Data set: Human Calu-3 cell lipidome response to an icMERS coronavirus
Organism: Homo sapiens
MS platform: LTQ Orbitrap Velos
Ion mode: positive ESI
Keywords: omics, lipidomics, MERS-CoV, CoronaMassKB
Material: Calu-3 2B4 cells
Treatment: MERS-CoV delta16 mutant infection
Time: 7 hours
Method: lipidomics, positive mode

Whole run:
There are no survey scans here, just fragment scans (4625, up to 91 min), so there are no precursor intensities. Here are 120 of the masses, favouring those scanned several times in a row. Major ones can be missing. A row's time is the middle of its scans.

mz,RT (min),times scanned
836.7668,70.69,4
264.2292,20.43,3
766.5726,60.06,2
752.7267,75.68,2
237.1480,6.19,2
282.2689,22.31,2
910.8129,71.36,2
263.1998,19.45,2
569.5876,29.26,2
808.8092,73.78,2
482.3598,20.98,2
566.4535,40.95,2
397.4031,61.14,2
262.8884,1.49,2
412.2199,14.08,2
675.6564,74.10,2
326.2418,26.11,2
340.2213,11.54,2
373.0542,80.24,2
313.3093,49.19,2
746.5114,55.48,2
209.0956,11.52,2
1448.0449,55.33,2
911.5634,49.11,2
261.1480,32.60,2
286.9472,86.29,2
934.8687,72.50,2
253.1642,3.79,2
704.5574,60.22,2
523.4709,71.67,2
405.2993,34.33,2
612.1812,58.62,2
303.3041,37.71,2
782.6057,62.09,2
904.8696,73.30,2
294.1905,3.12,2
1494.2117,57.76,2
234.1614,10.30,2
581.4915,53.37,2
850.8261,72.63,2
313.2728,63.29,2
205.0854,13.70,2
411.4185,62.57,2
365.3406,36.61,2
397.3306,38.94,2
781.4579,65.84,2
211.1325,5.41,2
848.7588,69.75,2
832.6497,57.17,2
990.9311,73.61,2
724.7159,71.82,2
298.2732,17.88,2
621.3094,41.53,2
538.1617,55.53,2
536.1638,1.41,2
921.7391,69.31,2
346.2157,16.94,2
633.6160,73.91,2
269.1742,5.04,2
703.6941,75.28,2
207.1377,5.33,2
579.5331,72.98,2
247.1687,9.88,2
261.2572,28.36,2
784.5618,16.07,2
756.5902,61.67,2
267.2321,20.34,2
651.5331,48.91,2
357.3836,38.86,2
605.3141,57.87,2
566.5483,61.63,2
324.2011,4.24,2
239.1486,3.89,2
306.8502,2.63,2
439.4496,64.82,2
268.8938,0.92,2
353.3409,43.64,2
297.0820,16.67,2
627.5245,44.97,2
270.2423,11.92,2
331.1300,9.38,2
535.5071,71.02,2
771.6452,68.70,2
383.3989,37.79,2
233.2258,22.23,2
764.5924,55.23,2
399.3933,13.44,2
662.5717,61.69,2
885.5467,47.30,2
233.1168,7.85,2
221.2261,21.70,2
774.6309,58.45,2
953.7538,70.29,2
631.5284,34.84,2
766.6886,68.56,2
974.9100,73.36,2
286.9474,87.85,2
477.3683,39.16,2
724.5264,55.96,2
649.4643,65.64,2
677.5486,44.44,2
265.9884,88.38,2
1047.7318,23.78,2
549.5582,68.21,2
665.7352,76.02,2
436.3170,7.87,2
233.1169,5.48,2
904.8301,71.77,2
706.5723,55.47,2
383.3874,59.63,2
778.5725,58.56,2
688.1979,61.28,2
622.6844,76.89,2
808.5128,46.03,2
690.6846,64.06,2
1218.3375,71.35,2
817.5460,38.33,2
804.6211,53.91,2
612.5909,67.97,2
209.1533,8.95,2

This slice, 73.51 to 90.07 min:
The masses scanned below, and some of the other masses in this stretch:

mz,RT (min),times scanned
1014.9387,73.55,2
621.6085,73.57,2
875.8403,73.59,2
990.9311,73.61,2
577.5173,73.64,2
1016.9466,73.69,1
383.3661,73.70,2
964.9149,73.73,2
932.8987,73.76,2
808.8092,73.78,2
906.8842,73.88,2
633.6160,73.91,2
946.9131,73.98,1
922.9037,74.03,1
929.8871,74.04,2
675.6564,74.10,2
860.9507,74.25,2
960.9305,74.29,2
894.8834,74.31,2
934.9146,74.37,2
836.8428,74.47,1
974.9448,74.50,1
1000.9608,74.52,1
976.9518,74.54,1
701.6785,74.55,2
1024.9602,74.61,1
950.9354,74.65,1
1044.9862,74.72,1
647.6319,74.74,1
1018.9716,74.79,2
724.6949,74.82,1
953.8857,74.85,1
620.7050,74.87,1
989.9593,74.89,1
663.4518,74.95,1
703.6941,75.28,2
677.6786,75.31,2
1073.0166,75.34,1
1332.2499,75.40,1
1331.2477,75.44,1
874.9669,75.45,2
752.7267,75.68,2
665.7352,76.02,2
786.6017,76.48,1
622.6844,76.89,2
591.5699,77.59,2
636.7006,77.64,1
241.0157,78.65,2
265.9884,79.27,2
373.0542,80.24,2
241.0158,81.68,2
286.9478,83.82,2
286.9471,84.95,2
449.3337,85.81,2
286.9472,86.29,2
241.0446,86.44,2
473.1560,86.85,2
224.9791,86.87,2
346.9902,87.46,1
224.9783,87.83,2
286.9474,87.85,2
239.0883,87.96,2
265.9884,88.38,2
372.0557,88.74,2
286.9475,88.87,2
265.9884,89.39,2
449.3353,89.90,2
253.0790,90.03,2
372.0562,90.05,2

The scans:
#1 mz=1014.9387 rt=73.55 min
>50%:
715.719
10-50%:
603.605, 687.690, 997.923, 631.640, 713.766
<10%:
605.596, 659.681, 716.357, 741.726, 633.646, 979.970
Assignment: Composition C65H124NO6+; not identified further. Estimated probability 0.98. Class: Glycerolipids. This scan alone may not settle the call.
Peak assignments: 603.605 = C41H79O2+; 631.640 = C43H83O2+

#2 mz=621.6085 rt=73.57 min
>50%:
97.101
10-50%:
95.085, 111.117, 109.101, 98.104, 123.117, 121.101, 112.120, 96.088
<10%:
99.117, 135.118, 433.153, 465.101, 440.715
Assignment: Small ions: 123.117 C9H15+, 121.101 C9H13+, 111.117 C8H15+, 109.101 C8H13+, 99.117 C7H15+, 97.101 C7H13+, 95.085 C7H11+. Tentative formulas, best first: C43H77N2+ 0.11. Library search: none.

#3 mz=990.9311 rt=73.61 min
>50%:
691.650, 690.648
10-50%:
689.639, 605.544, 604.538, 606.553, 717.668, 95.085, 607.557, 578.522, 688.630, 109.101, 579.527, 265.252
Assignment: Ion formula probably C63H122NO6+. What was isolated is the M+2 isotope of that ion.

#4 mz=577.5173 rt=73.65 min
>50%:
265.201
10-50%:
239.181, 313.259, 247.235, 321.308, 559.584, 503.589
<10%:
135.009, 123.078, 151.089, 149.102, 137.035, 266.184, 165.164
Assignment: Ion formula probably C37H69O4+. This scan alone may not settle the call. Some main peaks are unassigned, so the spectrum may be mixed.

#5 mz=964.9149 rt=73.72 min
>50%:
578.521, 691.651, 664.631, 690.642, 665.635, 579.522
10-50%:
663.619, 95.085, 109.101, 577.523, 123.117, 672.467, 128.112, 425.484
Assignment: Ion formula probably C61H120NO6+. What was isolated is the M+2 isotope of that ion.

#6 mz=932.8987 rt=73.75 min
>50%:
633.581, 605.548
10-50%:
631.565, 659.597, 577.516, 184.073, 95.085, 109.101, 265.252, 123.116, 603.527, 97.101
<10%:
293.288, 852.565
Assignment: Ion formula probably C60H118NO5+.
Peak assignments: 95.085 = C7H11+; 97.101 = C7H13+; 109.101 = C8H13+; 123.116 = C9H15+; 265.252 = C18H33O+; 605.548 = C39H73O4+; 633.581 = C41H77O4+

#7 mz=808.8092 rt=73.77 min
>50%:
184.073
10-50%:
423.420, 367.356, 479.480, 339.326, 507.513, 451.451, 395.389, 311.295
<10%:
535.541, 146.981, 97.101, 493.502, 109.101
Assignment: Small ions: 109.101 C8H13+, 97.101 C7H13+. Formula: undetermined. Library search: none.

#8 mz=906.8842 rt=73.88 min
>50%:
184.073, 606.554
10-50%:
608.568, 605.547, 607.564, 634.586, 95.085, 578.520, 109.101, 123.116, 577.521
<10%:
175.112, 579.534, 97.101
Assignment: Small ions: 123.116 C9H15+, 109.101 C8H13+, 97.101 C7H13+, 95.085 C7H11+. Formula: undetermined. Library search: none.

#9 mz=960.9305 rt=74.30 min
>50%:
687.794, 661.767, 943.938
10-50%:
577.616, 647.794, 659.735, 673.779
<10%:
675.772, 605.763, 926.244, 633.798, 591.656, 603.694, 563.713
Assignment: Ion formula probably C62H122NO5+. This scan alone may not settle the call.

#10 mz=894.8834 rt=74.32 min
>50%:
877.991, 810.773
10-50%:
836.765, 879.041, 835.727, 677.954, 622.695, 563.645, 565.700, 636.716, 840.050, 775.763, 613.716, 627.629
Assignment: Ion formula probably C57H116NO5+. This scan alone may not settle the call. Some main peaks are unassigned, so the spectrum may be mixed.

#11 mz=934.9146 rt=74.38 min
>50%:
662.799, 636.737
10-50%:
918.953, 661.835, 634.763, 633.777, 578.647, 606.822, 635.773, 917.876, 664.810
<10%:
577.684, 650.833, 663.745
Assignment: Ion formula probably C60H120NO5+. This scan alone may not settle the call.

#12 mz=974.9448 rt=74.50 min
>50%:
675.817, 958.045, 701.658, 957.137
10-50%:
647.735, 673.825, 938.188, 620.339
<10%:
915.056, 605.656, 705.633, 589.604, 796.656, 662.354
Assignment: Ion formula probably C63H124NO5+. This scan alone may not settle the call.

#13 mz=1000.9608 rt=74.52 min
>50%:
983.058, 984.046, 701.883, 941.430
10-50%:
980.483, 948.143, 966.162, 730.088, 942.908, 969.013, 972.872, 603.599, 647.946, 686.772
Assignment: Ion formula probably C65H126NO5+. This scan alone may not settle the call.

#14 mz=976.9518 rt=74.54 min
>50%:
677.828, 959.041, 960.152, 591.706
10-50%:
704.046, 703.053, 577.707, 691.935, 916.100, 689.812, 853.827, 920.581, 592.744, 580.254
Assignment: Ion formula probably C63H124NO5+. What was isolated is the M+2 isotope of that ion.

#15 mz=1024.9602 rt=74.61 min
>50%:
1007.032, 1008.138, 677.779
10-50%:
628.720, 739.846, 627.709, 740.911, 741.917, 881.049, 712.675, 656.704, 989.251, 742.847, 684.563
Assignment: Ion formula probably C67H126NO5+. This scan alone may not settle the call.

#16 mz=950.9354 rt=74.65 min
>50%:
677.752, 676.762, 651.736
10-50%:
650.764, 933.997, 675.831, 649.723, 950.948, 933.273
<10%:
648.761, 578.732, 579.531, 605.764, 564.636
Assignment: Ion formula probably C61H122NO5+. What was isolated is the M+2 isotope of that ion.

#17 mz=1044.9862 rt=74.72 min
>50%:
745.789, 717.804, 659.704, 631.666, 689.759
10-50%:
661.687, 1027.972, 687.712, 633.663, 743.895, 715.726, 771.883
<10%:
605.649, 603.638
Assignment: Ion formula probably C67H130NO6+.

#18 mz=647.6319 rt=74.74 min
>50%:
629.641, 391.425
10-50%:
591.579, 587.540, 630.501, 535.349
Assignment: Likely inorganic or metal-containing ion. Estimated probability 0.65.

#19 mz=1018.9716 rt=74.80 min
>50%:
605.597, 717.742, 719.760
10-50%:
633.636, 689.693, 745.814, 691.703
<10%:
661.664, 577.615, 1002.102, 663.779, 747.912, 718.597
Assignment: Composition C65H128NO6+; not identified further. This scan alone may not settle the call.

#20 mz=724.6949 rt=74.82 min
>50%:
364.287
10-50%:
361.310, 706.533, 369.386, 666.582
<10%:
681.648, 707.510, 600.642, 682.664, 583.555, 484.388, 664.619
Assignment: Ion formula probably C49H90NO2+. This scan alone may not settle the call. Some main peaks are unassigned, so the spectrum may be mixed.

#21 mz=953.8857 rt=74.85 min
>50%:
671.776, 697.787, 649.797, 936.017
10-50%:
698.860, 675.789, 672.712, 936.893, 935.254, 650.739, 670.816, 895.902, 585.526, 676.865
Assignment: Ion formula probably C61H118NaO5+. Another ion of the same compound would help confirm this.

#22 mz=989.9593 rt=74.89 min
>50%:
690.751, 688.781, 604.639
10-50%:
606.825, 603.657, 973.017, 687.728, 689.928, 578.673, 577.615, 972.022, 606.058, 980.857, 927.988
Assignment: Ion formula probably C64H126NO5+. What was isolated is the M+1 isotope of that ion.

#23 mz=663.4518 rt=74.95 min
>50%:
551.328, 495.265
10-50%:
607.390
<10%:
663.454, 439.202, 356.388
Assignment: Tentatively Tris(2,4-di-tert-butylphenyl)phosphate, CC(C)(C)c1ccc(OP(=O)(Oc2ccc(C(C)(C)C)cc2C(C)(C)C)Oc2ccc(C(C)(C)C)cc2C(C)(C)C)c(C(C)(C)C)c1 (C42H63O4P, [M+H]+). Estimated probability 0.54. Class: Organic phosphoric acids and derivatives.
Peak assignments: 439.202 = C26H32O4P+; 495.265 = C30H40O4P+; 551.328 = C34H48O4P+; 607.390 = C38H56O4P+; 663.454 = C42H64O4P+ precursor
Structure candidates for C42H63O4P [M+H]+, most likely first: 54% Tris(2,4-di-tert-butylphenyl)phosphate, CC(C)(C)c1ccc(OP(=O)(Oc2ccc(C(C)(C)C)cc2C(C)(C)C)Oc2ccc(C(C)(C)C)cc2C(C)(C)C)c(C(C)(C)C)c1; 4% tris(3,5-ditert-butylphenyl) phosphate, CC(C)(C)c1cc(OP(=O)(Oc2cc(C(C)(C)C)cc(C(C)(C)C)c2)Oc2cc(C(C)(C)C)cc(C(C)(C)C)c2)cc(C(C)(C)C)c1; 42% something else

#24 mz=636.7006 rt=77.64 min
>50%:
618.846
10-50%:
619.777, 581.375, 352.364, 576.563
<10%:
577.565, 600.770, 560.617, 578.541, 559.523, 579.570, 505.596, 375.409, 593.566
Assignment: Likely inorganic or metal-containing ion. Estimated probability 0.65.

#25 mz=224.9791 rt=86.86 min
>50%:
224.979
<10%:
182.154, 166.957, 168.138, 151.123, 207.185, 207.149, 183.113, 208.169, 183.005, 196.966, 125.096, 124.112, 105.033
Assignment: Formula: undetermined. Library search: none.

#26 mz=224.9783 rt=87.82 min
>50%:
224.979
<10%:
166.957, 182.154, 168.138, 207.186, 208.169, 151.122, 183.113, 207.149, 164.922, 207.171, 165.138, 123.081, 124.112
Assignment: Formula: undetermined. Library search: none.

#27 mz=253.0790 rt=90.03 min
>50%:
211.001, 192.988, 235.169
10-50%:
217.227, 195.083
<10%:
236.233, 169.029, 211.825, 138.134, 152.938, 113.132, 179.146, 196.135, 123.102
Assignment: Formula: undetermined. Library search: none.

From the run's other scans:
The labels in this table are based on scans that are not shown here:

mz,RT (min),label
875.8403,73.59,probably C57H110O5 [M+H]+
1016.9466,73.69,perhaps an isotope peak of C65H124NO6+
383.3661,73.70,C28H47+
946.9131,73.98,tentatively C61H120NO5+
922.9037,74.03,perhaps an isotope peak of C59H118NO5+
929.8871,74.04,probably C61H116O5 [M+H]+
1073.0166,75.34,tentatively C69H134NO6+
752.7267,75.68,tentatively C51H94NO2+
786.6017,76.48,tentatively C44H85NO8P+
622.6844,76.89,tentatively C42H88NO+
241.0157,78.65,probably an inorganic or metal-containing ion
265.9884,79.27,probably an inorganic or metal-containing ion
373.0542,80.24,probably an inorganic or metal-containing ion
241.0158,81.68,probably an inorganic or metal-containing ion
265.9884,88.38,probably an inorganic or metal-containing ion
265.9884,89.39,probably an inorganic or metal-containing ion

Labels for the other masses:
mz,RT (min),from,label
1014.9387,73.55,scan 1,probably C65H124NO6+
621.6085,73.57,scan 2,unknown
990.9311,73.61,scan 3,perhaps an isotope peak of C63H122NO6+
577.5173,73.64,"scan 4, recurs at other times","tentatively C37H69O4+ (the spectrum may be mixed) (perhaps background, or a peak's tail)"
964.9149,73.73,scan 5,perhaps an isotope peak of C61H120NO6+
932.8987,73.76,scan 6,tentatively C60H118NO5+
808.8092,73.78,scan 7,unknown
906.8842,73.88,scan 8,unknown
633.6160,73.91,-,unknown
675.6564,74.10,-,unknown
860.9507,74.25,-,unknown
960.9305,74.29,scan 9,tentatively C62H122NO5+
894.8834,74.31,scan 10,tentatively C57H116NO5+ (the spectrum may be mixed)
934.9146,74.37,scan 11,tentatively C60H120NO5+
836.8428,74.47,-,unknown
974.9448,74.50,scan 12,tentatively C63H124NO5+
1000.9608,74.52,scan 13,tentatively C65H126NO5+
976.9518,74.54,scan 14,perhaps an isotope peak of C63H124NO5+
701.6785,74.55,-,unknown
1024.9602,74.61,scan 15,tentatively C67H126NO5+
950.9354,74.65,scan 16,perhaps an isotope peak of C61H122NO5+
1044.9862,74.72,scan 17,tentatively C67H130NO6+
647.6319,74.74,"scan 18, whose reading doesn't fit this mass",unknown
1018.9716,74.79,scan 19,probably C65H128NO6+
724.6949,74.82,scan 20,tentatively C49H90NO2+ (the spectrum may be mixed)
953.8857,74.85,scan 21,tentatively C61H118NaO5+
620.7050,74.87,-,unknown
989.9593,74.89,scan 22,perhaps an isotope peak of C64H126NO5+
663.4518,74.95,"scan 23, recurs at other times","tentatively Tris(2,4-di-tert-butylphenyl)phosphate, C42H63O4P [M+H]+, usually a lab contaminant (perhaps background, or a peak's tail)"
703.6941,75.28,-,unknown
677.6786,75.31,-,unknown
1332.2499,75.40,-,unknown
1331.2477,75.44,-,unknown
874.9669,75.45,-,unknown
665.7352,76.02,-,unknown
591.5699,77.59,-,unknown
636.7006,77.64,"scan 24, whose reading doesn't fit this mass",unknown
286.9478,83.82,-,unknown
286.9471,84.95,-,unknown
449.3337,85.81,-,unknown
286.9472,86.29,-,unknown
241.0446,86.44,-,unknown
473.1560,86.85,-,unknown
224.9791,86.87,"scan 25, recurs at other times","unknown (perhaps background, or a peak's tail)"
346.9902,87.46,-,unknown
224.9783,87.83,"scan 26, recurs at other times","unknown (perhaps background, or a peak's tail)"
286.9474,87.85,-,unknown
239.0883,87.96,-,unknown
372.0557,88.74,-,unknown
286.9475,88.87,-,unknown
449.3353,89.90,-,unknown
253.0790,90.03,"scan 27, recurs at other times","unknown (perhaps background, or a peak's tail)"
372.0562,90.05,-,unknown